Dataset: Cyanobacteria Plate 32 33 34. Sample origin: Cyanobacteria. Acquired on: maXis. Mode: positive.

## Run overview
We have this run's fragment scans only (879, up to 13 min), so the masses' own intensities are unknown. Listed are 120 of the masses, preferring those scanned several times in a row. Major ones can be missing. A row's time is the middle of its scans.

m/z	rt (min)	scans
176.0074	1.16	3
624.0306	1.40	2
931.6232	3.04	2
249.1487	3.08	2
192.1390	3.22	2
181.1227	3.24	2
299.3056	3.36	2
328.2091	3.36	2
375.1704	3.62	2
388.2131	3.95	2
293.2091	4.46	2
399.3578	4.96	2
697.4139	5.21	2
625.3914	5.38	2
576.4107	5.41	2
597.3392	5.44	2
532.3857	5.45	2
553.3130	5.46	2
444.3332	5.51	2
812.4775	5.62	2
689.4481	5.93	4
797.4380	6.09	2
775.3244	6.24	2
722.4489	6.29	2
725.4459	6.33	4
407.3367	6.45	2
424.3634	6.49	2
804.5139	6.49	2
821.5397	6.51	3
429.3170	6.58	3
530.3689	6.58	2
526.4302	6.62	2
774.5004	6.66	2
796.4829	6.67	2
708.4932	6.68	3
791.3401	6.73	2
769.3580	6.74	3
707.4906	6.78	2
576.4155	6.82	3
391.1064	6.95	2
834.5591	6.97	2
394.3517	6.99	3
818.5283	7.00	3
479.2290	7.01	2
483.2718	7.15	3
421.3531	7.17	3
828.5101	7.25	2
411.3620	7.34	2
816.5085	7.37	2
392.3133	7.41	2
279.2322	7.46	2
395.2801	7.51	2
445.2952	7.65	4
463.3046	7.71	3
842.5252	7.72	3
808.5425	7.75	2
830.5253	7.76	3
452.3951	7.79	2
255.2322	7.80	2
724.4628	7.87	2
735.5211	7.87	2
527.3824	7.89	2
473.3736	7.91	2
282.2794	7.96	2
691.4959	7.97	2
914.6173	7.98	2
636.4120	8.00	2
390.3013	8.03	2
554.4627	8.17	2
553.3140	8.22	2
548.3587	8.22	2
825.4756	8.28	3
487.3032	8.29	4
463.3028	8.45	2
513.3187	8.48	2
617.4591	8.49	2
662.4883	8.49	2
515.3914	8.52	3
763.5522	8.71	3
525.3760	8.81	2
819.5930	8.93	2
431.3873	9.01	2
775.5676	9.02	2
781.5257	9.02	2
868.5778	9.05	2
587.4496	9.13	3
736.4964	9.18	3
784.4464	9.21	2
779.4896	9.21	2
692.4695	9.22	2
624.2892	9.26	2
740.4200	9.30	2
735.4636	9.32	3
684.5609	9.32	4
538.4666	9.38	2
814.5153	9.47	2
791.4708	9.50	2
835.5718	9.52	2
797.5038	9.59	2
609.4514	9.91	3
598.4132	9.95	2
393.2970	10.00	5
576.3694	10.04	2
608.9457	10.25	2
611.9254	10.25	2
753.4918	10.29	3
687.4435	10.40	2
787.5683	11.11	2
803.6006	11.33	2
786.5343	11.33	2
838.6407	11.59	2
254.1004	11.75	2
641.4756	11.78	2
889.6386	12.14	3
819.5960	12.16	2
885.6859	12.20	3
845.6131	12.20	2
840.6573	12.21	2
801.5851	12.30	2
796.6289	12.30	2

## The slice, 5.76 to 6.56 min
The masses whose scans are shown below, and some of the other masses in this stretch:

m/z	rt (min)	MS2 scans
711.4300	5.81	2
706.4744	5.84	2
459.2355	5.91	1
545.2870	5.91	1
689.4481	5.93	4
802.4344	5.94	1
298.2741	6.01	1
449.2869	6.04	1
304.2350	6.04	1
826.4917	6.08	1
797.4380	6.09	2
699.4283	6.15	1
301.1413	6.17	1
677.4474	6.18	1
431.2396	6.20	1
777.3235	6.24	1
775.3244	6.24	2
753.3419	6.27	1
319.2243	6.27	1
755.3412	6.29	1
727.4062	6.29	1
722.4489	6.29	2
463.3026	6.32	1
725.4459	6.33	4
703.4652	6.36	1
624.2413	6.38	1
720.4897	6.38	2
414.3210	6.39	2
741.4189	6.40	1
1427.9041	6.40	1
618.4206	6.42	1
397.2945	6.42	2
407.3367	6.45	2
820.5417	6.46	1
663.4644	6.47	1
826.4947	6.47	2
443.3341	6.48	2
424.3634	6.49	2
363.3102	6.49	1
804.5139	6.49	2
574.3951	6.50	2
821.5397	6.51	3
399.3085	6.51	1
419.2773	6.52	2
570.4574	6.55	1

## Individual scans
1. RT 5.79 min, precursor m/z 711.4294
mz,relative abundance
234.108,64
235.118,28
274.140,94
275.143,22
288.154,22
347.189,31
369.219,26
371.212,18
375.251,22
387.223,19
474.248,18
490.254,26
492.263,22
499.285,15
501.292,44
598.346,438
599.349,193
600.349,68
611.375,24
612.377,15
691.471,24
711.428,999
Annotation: Ion C37H60N4NaO8+, likely [M+Na]+ of C37H60N4O8; structure open. Confidence 0.96. Class: Peptidomimetics.
Annotated peaks: m/z 711.428 precursor; m/z 611.375 C32H52N4NaO6+
Ranked candidates for C37H60N4O8 [M+Na]+: Veraguamide C, C#CCCCC1OC(=O)C(C(C)C)N(C)C(=O)C2CCCN2C(=O)C(C(C)CC)OC(=O)C(C(C)C)N(C)C(=O)C(C(C)C)NC(=O)C1C, p=38%; other, p=62%

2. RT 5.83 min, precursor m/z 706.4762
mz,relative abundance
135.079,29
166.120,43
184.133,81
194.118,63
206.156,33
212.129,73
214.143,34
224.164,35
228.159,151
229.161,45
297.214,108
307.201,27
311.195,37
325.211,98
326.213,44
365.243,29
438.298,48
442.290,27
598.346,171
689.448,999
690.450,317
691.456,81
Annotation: Appears at about the same time as scan 1, and the two masses fit one molecule, C37H60N4O8, as [M+Na]+ there and [M+NH4]+ here. The ion is then C37H64N5O8+.
Annotated peaks: m/z 689.448 C37H61N4O8+ (NH3 lost); m/z 325.211 C17H29N2O4+; m/z 297.214 C11H29N4O5+; m/z 228.159 C12H22NO3+; m/z 212.129 C11H18NO3+; m/z 194.118 C11H16NO2+; m/z 184.133 C10H18NO2+

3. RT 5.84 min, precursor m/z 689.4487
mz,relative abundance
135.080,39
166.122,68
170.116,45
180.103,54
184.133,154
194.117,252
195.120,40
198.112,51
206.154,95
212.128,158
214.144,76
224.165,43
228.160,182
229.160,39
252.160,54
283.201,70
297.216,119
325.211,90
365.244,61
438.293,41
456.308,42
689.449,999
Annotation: Ion C37H61N4O8+, likely [M+H]+ of C37H60N4O8; structure open. Confidence 0.97. Class: Peptidomimetics.
Annotated peaks: m/z 689.449 precursor; m/z 365.244 C20H33N2O4+; m/z 325.211 C17H29N2O4+; m/z 297.216 C16H29N2O3+; m/z 283.201 C15H27N2O3+; m/z 252.160 C14H22NO3+; m/z 229.160 C16H21O+; m/z 228.160 C12H22NO3+; m/z 224.165 C13H22NO2+; m/z 214.144 C11H20NO3+; m/z 212.128 C11H18NO3+; m/z 206.154 C13H20NO+; m/z 198.112 C10H16NO3+; m/z 194.117 C11H16NO2+; m/z 184.133 C10H18NO2+; m/z 135.080 C9H11O+
Ranked candidates for C37H60N4O8 [M+H]+: Veraguamide C, C#CCCCC1OC(=O)C(C(C)C)N(C)C(=O)C2CCCN2C(=O)C(C(C)CC)OC(=O)C(C(C)C)N(C)C(=O)C(C(C)C)NC(=O)C1C, p=18%; other, p=82%

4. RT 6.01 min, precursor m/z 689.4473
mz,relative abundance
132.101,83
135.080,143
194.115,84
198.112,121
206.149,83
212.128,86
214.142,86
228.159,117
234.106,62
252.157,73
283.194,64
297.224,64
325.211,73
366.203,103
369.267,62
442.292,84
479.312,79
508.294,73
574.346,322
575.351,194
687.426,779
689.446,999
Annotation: Tentative composition C37H61N4O8+. Confidence 0.69.
Annotated peaks: m/z 689.446 precursor; m/z 575.351 C35H47N2O5+; m/z 574.346 C31H48N3O7+; m/z 508.294 C27H42NO8+; m/z 479.312 C26H43N2O6+; m/z 366.203 C18H28N3O5+; m/z 325.211 C17H29N2O4+; m/z 228.159 C12H22NO3+; m/z 212.128 C11H18NO3+; m/z 206.149 C8H20N3O3+; m/z 198.112 C10H16NO3+; m/z 135.080 C9H11O+; m/z 132.101 C6H14NO2+
Ranked candidates for C37H60N4O8 [M+H]+: Veraguamide C, C#CCCCC1OC(=O)C(C(C)C)N(C)C(=O)C2CCCN2C(=O)C(C(C)CC)OC(=O)C(C(C)C)N(C)C(=O)C(C(C)C)NC(=O)C1C, p=14%; other, p=86%

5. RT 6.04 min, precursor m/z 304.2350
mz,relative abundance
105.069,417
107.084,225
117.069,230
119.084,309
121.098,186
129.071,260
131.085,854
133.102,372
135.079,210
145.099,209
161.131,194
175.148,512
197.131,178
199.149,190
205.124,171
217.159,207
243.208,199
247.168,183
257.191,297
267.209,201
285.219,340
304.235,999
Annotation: Tentative composition C20H31O2+. What was isolated is the M+1 isotope of that ion. Confidence 0.61.

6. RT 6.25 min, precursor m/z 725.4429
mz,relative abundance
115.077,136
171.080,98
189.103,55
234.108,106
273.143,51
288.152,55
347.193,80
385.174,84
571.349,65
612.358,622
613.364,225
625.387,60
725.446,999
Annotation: Ion C38H62N4NaO8+, likely [M+Na]+ of C38H62N4O8; structure open. Confidence 0.93. Class: Peptidomimetics.
Annotated peaks: m/z 725.446 precursor; m/z 625.387 C36H53N2O7+; m/z 612.358 C32H51N3NaO7+; m/z 288.152 C10H23N3NaO5+; m/z 234.108 C8H16N3O5+; m/z 189.103 C11H13N2O+; m/z 171.080 C12H11O+
Ranked candidates for C38H62N4O8 [M+Na]+: C#CCCCC1OC(=O)C(C(C)C)N(C)C(=O)C2CCCN2C(=O)C(C(C)CC)OC(=O)C(C(C)CC)N(C)C(=O)C(C(C)C)NC(=O)C1C (in silico), p=7%; C#CCCCCC1OC(=O)C(C(C)C)N(C)C(=O)C2CCCN2C(=O)C(C(C)CC)OC(=O)C(C(C)C)N(C)C(=O)C(C(C)C)NC(=O)C1C (in silico), p=6%; other, p=87%

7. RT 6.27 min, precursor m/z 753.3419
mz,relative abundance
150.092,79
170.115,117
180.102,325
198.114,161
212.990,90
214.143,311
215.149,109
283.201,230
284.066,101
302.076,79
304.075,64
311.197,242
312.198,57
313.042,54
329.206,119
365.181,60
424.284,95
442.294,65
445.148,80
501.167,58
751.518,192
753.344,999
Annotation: Tentative composition C36H58BrN4O8+. Confidence 0.59. Class: Peptidomimetics.
Annotated peaks: m/z 445.148 C23H30BrN2O2+; m/z 424.284 C27H38NO3+; m/z 329.206 C16H29N2O5+; m/z 311.197 C16H27N2O4+; m/z 283.201 C15H27N2O3+; m/z 214.143 C11H20NO3+; m/z 198.114 C10H16NO3+; m/z 180.102 C10H14NO2+; m/z 150.092 C9H12NO+
Ranked candidates for C36H57BrN4O8 [M+H]+: Veraguamide B, CC(C)C1N=C(O)C(C)C(CCCC#CBr)OC(=O)C(C(C)C)N(C)C(=O)C2CCCN2C(=O)C(C(C)C)OC(=O)C(C(C)C)N(C)C1=O, p=31%; other, p=69%

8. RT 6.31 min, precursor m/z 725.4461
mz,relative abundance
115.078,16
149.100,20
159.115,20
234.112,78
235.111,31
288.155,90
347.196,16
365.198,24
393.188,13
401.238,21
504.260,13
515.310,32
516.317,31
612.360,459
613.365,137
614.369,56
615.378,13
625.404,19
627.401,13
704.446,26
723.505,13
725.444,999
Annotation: Ion C38H62N4NaO8+, likely [M+Na]+ of C38H62N4O8; structure open. Confidence 0.96.
Annotated peaks: m/z 725.444 precursor; m/z 625.404 C36H58NaO7+; m/z 234.112 C13H16NO3+
Ranked candidates for C38H62N4O8 [M+Na]+: C#CCCCC1OC(=O)C(C(C)C)N(C)C(=O)C2CCCN2C(=O)C(C(C)CC)OC(=O)C(C(C)CC)N(C)C(=O)C(C(C)C)NC(=O)C1C (in silico), p=7%; C#CCCCCC1OC(=O)C(C(C)C)N(C)C(=O)C2CCCN2C(=O)C(C(C)CC)OC(=O)C(C(C)C)N(C)C(=O)C(C(C)C)NC(=O)C1C (in silico), p=6%; other, p=87%

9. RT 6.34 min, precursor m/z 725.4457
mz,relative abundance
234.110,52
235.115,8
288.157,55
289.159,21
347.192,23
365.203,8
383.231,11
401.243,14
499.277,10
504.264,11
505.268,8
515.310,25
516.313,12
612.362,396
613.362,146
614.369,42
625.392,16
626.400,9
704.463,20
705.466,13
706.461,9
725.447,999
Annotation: Ion C38H62N4NaO8+, likely [M+Na]+ of C38H62N4O8; structure open. Confidence 0.97. Class: Peptidomimetics.
Ranked candidates for C38H62N4O8 [M+Na]+: C#CCCCC1OC(=O)C(C(C)C)N(C)C(=O)C2CCCN2C(=O)C(C(C)CC)OC(=O)C(C(C)CC)N(C)C(=O)C(C(C)C)NC(=O)C1C (in silico), p=7%; C#CCCCCC1OC(=O)C(C(C)C)N(C)C(=O)C2CCCN2C(=O)C(C(C)CC)OC(=O)C(C(C)C)N(C)C(=O)C(C(C)C)NC(=O)C1C (in silico), p=6%; other, p=87%

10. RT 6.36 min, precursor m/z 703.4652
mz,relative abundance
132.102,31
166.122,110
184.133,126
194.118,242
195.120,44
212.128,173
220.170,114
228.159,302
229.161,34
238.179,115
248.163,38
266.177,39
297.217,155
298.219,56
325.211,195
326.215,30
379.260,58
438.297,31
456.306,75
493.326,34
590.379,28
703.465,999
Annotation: Comes out with scan 6, and together they fit one molecule, C38H62N4O8, as [M+Na]+ there and [M+H]+ here. [M+H]+ of C38H62N4O8; probably veraguamide D, C#CCCCC1OC(=O)C(C(C)CC)N(C)C(=O)C2CCCN2C(=O)C(C(C)CC)OC(=O)C(C(C)C)N(C)C(=O)C(C(C)C)N=C(O)C1C or a near isomer. Confidence 0.84. Class: Peptidomimetics.
Annotated peaks: m/z 703.465 precursor; m/z 590.379 C32H52N3O7+; m/z 456.306 C23H42N3O6+; m/z 379.260 C21H35N2O4+; m/z 325.211 C17H29N2O4+; m/z 297.217 C16H29N2O3+; m/z 266.177 C15H24NO3+; m/z 248.163 C15H22NO2+; m/z 238.179 C14H24NO2+; m/z 228.159 C12H22NO3+; m/z 220.170 C14H22NO+; m/z 212.128 C11H18NO3+; m/z 194.118 C11H16NO2+; m/z 184.133 C10H18NO2+; m/z 166.122 C10H16NO+; m/z 132.102 C6H14NO2+

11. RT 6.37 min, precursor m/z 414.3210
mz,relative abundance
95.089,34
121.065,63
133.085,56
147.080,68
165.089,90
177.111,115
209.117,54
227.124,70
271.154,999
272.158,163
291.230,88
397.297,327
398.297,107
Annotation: [M+NH4]+ of C23H40O5; a weak lead is CCCCCCC(C)(C)c1ccc(OCCOCCOCCOCCO)cc1 or something close to it. Confidence 0.51.
Annotated peaks: m/z 397.297 C23H41O5+ (NH3 lost); m/z 271.154 C14H23O5+; m/z 209.117 C12H17O3+; m/z 147.080 C10H11O+; m/z 121.065 C8H9O+
Ranked candidates for C23H40O5 [M+NH4]+: CCCCCCC(C)(C)c1ccc(OCCOCCOCCOCCO)cc1, p=41%; other, p=59%

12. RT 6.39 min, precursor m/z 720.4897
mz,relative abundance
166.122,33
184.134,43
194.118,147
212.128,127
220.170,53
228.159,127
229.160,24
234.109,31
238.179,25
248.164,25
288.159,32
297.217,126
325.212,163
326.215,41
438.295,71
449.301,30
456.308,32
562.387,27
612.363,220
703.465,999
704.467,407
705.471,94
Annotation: Appears at about the same time as scan 10, and together they fit one molecule, C38H62N4O8, as [M+H]+ there and [M+NH4]+ here. So this ion is probably C38H66N5O8+.
Annotated peaks: m/z 703.465 C38H63N4O8+ (NH3 lost); m/z 325.212 C17H29N2O4+; m/z 297.217 C16H29N2O3+; m/z 228.159 C12H22NO3+; m/z 220.170 C14H22NO+; m/z 212.128 C11H18NO3+; m/z 194.118 C11H16NO2+; m/z 184.134 C10H18NO2+

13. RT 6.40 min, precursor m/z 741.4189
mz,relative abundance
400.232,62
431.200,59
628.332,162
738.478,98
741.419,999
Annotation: Elutes with scan 10, and the two masses fit one molecule, C38H62N4O8, as [M+H]+ there and [M+K]+ here. The ion is then C38H62KN4O8+.
Annotated peaks: m/z 741.419 precursor; m/z 628.332 C32H51KN3O7+; m/z 431.200 C26H32KO3+; m/z 400.232 C20H34NO7+

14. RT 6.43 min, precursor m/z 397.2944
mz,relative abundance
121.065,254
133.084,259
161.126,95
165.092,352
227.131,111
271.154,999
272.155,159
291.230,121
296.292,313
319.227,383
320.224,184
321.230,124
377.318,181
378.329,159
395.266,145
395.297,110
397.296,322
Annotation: Elutes with scan 11, and the two masses fit one molecule, C23H40O5, as [M+NH4]+ there and [M+H]+ here. The ion is then C23H41O5+.

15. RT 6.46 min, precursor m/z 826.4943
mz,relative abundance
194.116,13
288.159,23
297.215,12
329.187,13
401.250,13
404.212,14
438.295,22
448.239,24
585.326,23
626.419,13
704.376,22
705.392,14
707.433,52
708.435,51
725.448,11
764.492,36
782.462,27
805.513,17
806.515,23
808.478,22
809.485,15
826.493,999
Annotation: Ion C42H69N5NaO10+, likely [M+Na]+ of C42H69N5O10; structure open. Confidence 0.88. Class: Peptidomimetics. Another ion of the same compound would help confirm this.
Annotated peaks: m/z 826.493 precursor; m/z 809.485 C42H68N5NaO9+•; m/z 808.478 C42H67N5NaO9+ (H2O lost); m/z 782.462 C40H65N5NaO9+ (C2H4O lost); m/z 764.492 C41H67N5NaO7+ (CH2O3 lost); m/z 288.159 C17H22NO3+; m/z 194.116 C9H17NNaO2+

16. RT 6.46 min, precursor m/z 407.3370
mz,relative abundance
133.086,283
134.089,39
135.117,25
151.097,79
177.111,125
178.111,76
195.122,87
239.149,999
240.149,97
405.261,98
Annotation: [M+H]+ of C22H46O6; a weak lead is Laureth-5, CCCCCCCCCCCCOCCOCCOCCOCCOCCO or something close to it. Confidence 0.57. Class: Organooxygen compounds.
Annotated peaks: m/z 239.149 C10H23O6+; m/z 195.122 C8H19O5+; m/z 151.097 C6H15O4+
Ranked candidates for C22H46O6 [M+H]+: Laureth-5, CCCCCCCCCCCCOCCOCCOCCOCCOCCO, p=23%; CCCCCCCCCCC(C)OCCOCCOCCOCCOCCO, p=22%; other, p=55%

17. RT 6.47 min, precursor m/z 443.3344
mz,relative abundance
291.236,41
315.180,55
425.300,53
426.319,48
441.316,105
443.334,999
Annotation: The ion is C23H48NaO6+. Another ion of the same compound would help confirm this.

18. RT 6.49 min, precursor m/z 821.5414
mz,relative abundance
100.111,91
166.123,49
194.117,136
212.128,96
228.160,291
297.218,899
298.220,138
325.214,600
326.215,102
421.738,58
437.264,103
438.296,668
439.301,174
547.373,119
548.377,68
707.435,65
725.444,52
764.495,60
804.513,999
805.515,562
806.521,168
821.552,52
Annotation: Comes out with scan 15, and together they fit one molecule, C42H69N5O10, as [M+Na]+ there and [M+NH4]+ here. The ion is then C42H73N6O10+.
Annotated peaks: m/z 805.515 C42H71N5O10+•; m/z 804.513 C42H70N5O10+ (NH3 lost); m/z 438.296 C23H40N3O5+; m/z 297.218 C16H29N2O3+; m/z 228.160 C12H22NO3+; m/z 212.128 C11H18NO3+; m/z 194.117 C11H16NO2+; m/z 166.123 C10H16NO+; m/z 100.111 C6H14N+

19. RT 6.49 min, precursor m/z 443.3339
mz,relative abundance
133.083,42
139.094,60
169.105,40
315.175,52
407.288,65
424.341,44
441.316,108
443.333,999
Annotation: The ion is C23H48NaO6+. Another ion of the same compound would help confirm this.

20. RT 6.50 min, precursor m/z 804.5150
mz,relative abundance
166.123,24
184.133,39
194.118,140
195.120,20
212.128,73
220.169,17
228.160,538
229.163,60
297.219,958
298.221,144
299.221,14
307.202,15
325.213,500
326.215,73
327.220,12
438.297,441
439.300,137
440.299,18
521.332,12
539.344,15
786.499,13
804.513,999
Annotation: Appears at about the same time as scan 15, and together they fit one molecule, C42H69N5O10, as [M+Na]+ there and [M+H]+ here. So this ion is probably C42H70N5O10+.
Annotated peaks: m/z 804.513 precursor; m/z 325.213 C17H29N2O4+; m/z 297.219 C16H29N2O3+; m/z 228.160 C12H22NO3+; m/z 212.128 C11H18NO3+; m/z 194.118 C11H16NO2+; m/z 184.133 C10H18NO2+
Ranked candidates for C42H69N5O10 [M+H]+: Viequeamide a, C#CCCCC1OC(=O)C(C(C)O)N=C(O)C(C(C)C)N(C)C(=O)C2CCCN2C(=O)C(C(C)CC)OC(=O)C(C(C)C)N(C)C(=O)C(C(C)C)N=C(O)C1(C)C, p=44%; C#CCCCC1OC(=O)C(CC)NC(=O)C(C(C)C)N(C)C(=O)C2CCCN2C(=O)C(C(C)CC)OC(=O)C(C(C)C)N(C)C(=O)C(C(C)C)NC(=O)C1(C)CO (in silico), p=5%; other, p=51%

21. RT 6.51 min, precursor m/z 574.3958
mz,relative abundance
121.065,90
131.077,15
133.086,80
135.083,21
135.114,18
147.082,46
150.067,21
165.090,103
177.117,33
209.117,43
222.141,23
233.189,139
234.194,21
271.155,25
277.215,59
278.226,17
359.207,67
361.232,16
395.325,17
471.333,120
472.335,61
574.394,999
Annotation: Tentative composition C30H56NO9+. Confidence 0.54.
Annotated peaks: m/z 574.394 precursor; m/z 471.333 C26H47O7+; m/z 359.207 C18H31O7+; m/z 277.215 C18H29O2+; m/z 271.155 C14H23O5+; m/z 233.189 C16H25O+; m/z 222.141 C17H18+•; m/z 209.117 C12H17O3+; m/z 165.090 C10H13O2+; m/z 150.067 C9H10O2+•; m/z 133.086 C6H13O3+; m/z 121.065 C8H9O+
Ranked candidates for C30H52O9 [M+NH4]+: CCCCCCCCc1ccc(OCCOCCOCCOCCOCCOCCOCCC(=O)OC)cc1, p=18%; other, p=82%

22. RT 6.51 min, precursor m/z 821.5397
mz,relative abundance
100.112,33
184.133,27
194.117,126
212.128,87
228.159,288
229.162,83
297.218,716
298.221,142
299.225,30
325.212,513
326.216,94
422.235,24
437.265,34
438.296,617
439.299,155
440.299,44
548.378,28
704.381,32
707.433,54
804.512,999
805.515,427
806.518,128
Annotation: Appears at about the same time as scan 15, and the two masses fit one molecule, C42H69N5O10, as [M+Na]+ there and [M+NH4]+ here. So this ion is probably C42H73N6O10+.
Annotated peaks: m/z 804.512 C42H70N5O10+ (NH3 lost); m/z 438.296 C23H40N3O5+; m/z 297.218 C16H29N2O3+; m/z 228.159 C12H22NO3+; m/z 212.128 C11H18NO3+; m/z 194.117 C11H16NO2+

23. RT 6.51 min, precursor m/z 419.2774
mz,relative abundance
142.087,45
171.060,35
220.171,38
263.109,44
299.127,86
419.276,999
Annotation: Tentative composition C23H40NaO5+. This scan alone may not settle the call.

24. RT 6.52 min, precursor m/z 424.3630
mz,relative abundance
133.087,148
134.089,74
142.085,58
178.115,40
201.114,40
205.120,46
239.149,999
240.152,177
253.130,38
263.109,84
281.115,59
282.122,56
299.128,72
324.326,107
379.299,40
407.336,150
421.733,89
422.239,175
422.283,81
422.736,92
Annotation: Elutes with scan 16, and the two masses fit one molecule, C22H46O6, as [M+H]+ there and [M+NH4]+ here. [M+NH4]+ of C22H46O6; probably Laureth-5, CCCCCCCCCCCCOCCOCCOCCOCCOCCO or a near isomer. Confidence 0.72. Class: Organooxygen compounds. This scan alone may not settle the call.
Annotated peaks: m/z 407.336 C22H47O6+ (NH3 lost); m/z 324.326 C21H42NO+; m/z 239.149 C10H23O6+
Ranked candidates for C22H46O6 [M+NH4]+: Laureth-5, CCCCCCCCCCCCOCCOCCOCCOCCOCCO, p=40%; CCCCCCCCCCC(C)OCCOCCOCCOCCOCCO, p=15%; CCCCCCCCCC(CC)OCCOCCOCCOCCOCCO, p=4%; CCCCCCCC(CCCC)OCCOCCOCCOCCOCCO, p=3%; other, p=38%

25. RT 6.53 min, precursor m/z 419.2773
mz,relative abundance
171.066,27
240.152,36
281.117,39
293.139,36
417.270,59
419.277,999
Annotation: Tentative composition C23H40NaO5+. This scan alone may not settle the call.

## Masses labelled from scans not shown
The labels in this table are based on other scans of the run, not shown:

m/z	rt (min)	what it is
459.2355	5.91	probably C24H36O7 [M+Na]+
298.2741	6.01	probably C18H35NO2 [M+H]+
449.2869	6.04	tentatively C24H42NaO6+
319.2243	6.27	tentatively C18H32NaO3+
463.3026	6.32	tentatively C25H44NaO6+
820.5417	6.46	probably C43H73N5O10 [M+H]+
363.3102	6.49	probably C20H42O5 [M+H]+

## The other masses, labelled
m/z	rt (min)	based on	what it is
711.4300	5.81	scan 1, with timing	probably [M+Na]+ of the molecule that gives 706.4744 (C37H60N4O8)
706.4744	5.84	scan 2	probably C37H60N4O8 [M+NH4]+
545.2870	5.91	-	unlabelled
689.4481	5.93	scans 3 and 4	probably C37H60N4O8 [M+H]+
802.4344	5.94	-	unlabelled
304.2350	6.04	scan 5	perhaps an isotope peak of C20H31O2+
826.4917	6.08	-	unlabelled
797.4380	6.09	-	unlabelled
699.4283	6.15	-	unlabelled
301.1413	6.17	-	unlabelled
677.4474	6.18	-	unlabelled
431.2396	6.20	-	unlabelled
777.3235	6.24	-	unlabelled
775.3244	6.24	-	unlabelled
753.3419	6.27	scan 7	tentatively C36H58BrN4O8+
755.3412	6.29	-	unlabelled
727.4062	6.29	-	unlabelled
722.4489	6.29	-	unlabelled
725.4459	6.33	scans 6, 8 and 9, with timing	probably [M+Na]+ of the molecule that gives 703.4652 (likely veraguamide D or an isomer)
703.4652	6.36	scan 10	likely veraguamide D or an isomer, C38H62N4O8 [M+H]+
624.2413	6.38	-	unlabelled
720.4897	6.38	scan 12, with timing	probably [M+NH4]+ of the molecule that gives 703.4652 (likely veraguamide D or an isomer)
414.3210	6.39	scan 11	tentatively CCCCCCC(C)(C)c1ccc(OCCOCCOCCOCCO)cc1 or an isomer, C23H40O5 [M+NH4]+, usually a lab contaminant
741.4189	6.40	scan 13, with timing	probably [M+K]+ of the molecule that gives 703.4652 (likely veraguamide D or an isomer)
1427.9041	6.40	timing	probably [2M+Na]+ of the molecule that gives 703.4652 (likely veraguamide D or an isomer)
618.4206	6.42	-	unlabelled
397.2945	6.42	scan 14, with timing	probably [M+H]+ of the molecule that gives 414.3210 (tentatively CCCCCCC(C)(C)c1ccc(OCCOCCOCCOCCO)cc1 or an isomer), usually a lab contaminant
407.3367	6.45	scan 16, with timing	probably [M+H]+ of the molecule that gives 424.3634 (likely Laureth-5 or an isomer), usually a lab contaminant
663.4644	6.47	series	likely a PEG-type polymer or detergent, one of a series with steps of C2H4O
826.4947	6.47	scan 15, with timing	probably [M+Na]+ of the molecule that gives 804.5139 (C42H69N5O10)
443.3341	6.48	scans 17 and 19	probably C23H48NaO6+, in a PEG-type series, so probably a contaminant
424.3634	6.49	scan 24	likely Laureth-5 or an isomer, C22H46O6 [M+NH4]+, usually a lab contaminant
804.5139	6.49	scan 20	probably C42H69N5O10 [M+H]+
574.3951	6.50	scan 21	tentatively C30H56NO9+
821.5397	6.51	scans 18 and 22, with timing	probably [M+NH4]+ of the molecule that gives 804.5139 (C42H69N5O10)
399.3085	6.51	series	likely a PEG-type polymer or detergent, one of a series with steps of C2H4O
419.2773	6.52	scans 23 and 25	tentatively C23H40NaO5+
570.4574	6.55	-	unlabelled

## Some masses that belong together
- At 5.84 min, 2 masses probably come from one molecule, C37H60N4O8: 706.4744 [M+NH4]+ and 711.4300 [M+Na]+.
- At 6.36 min, 5 masses probably come from one molecule, likely veraguamide D or an isomer (C38H62N4O8): 703.4652 [M+H]+, 725.4459 [M+Na]+, 720.4897 [M+NH4]+, 741.4189 [M+K]+ and 1427.9041 [2M+Na]+.
- At 6.39 min, 2 masses probably come from one molecule, tentatively CCCCCCC(C)(C)c1ccc(OCCOCCOCCOCCO)cc1 or an isomer (C23H40O5), usually a lab contaminant: 414.3210 [M+NH4]+ and 397.2945 [M+H]+.
- At 6.49 min, 2 masses probably come from one molecule, likely Laureth-5 or an isomer (C22H46O6), usually a lab contaminant: 424.3634 [M+NH4]+ and 407.3367 [M+H]+.
- At 6.49 min, 3 masses probably come from one molecule, C42H69N5O10: 804.5139 [M+H]+, 826.4947 [M+Na]+ and 821.5397 [M+NH4]+.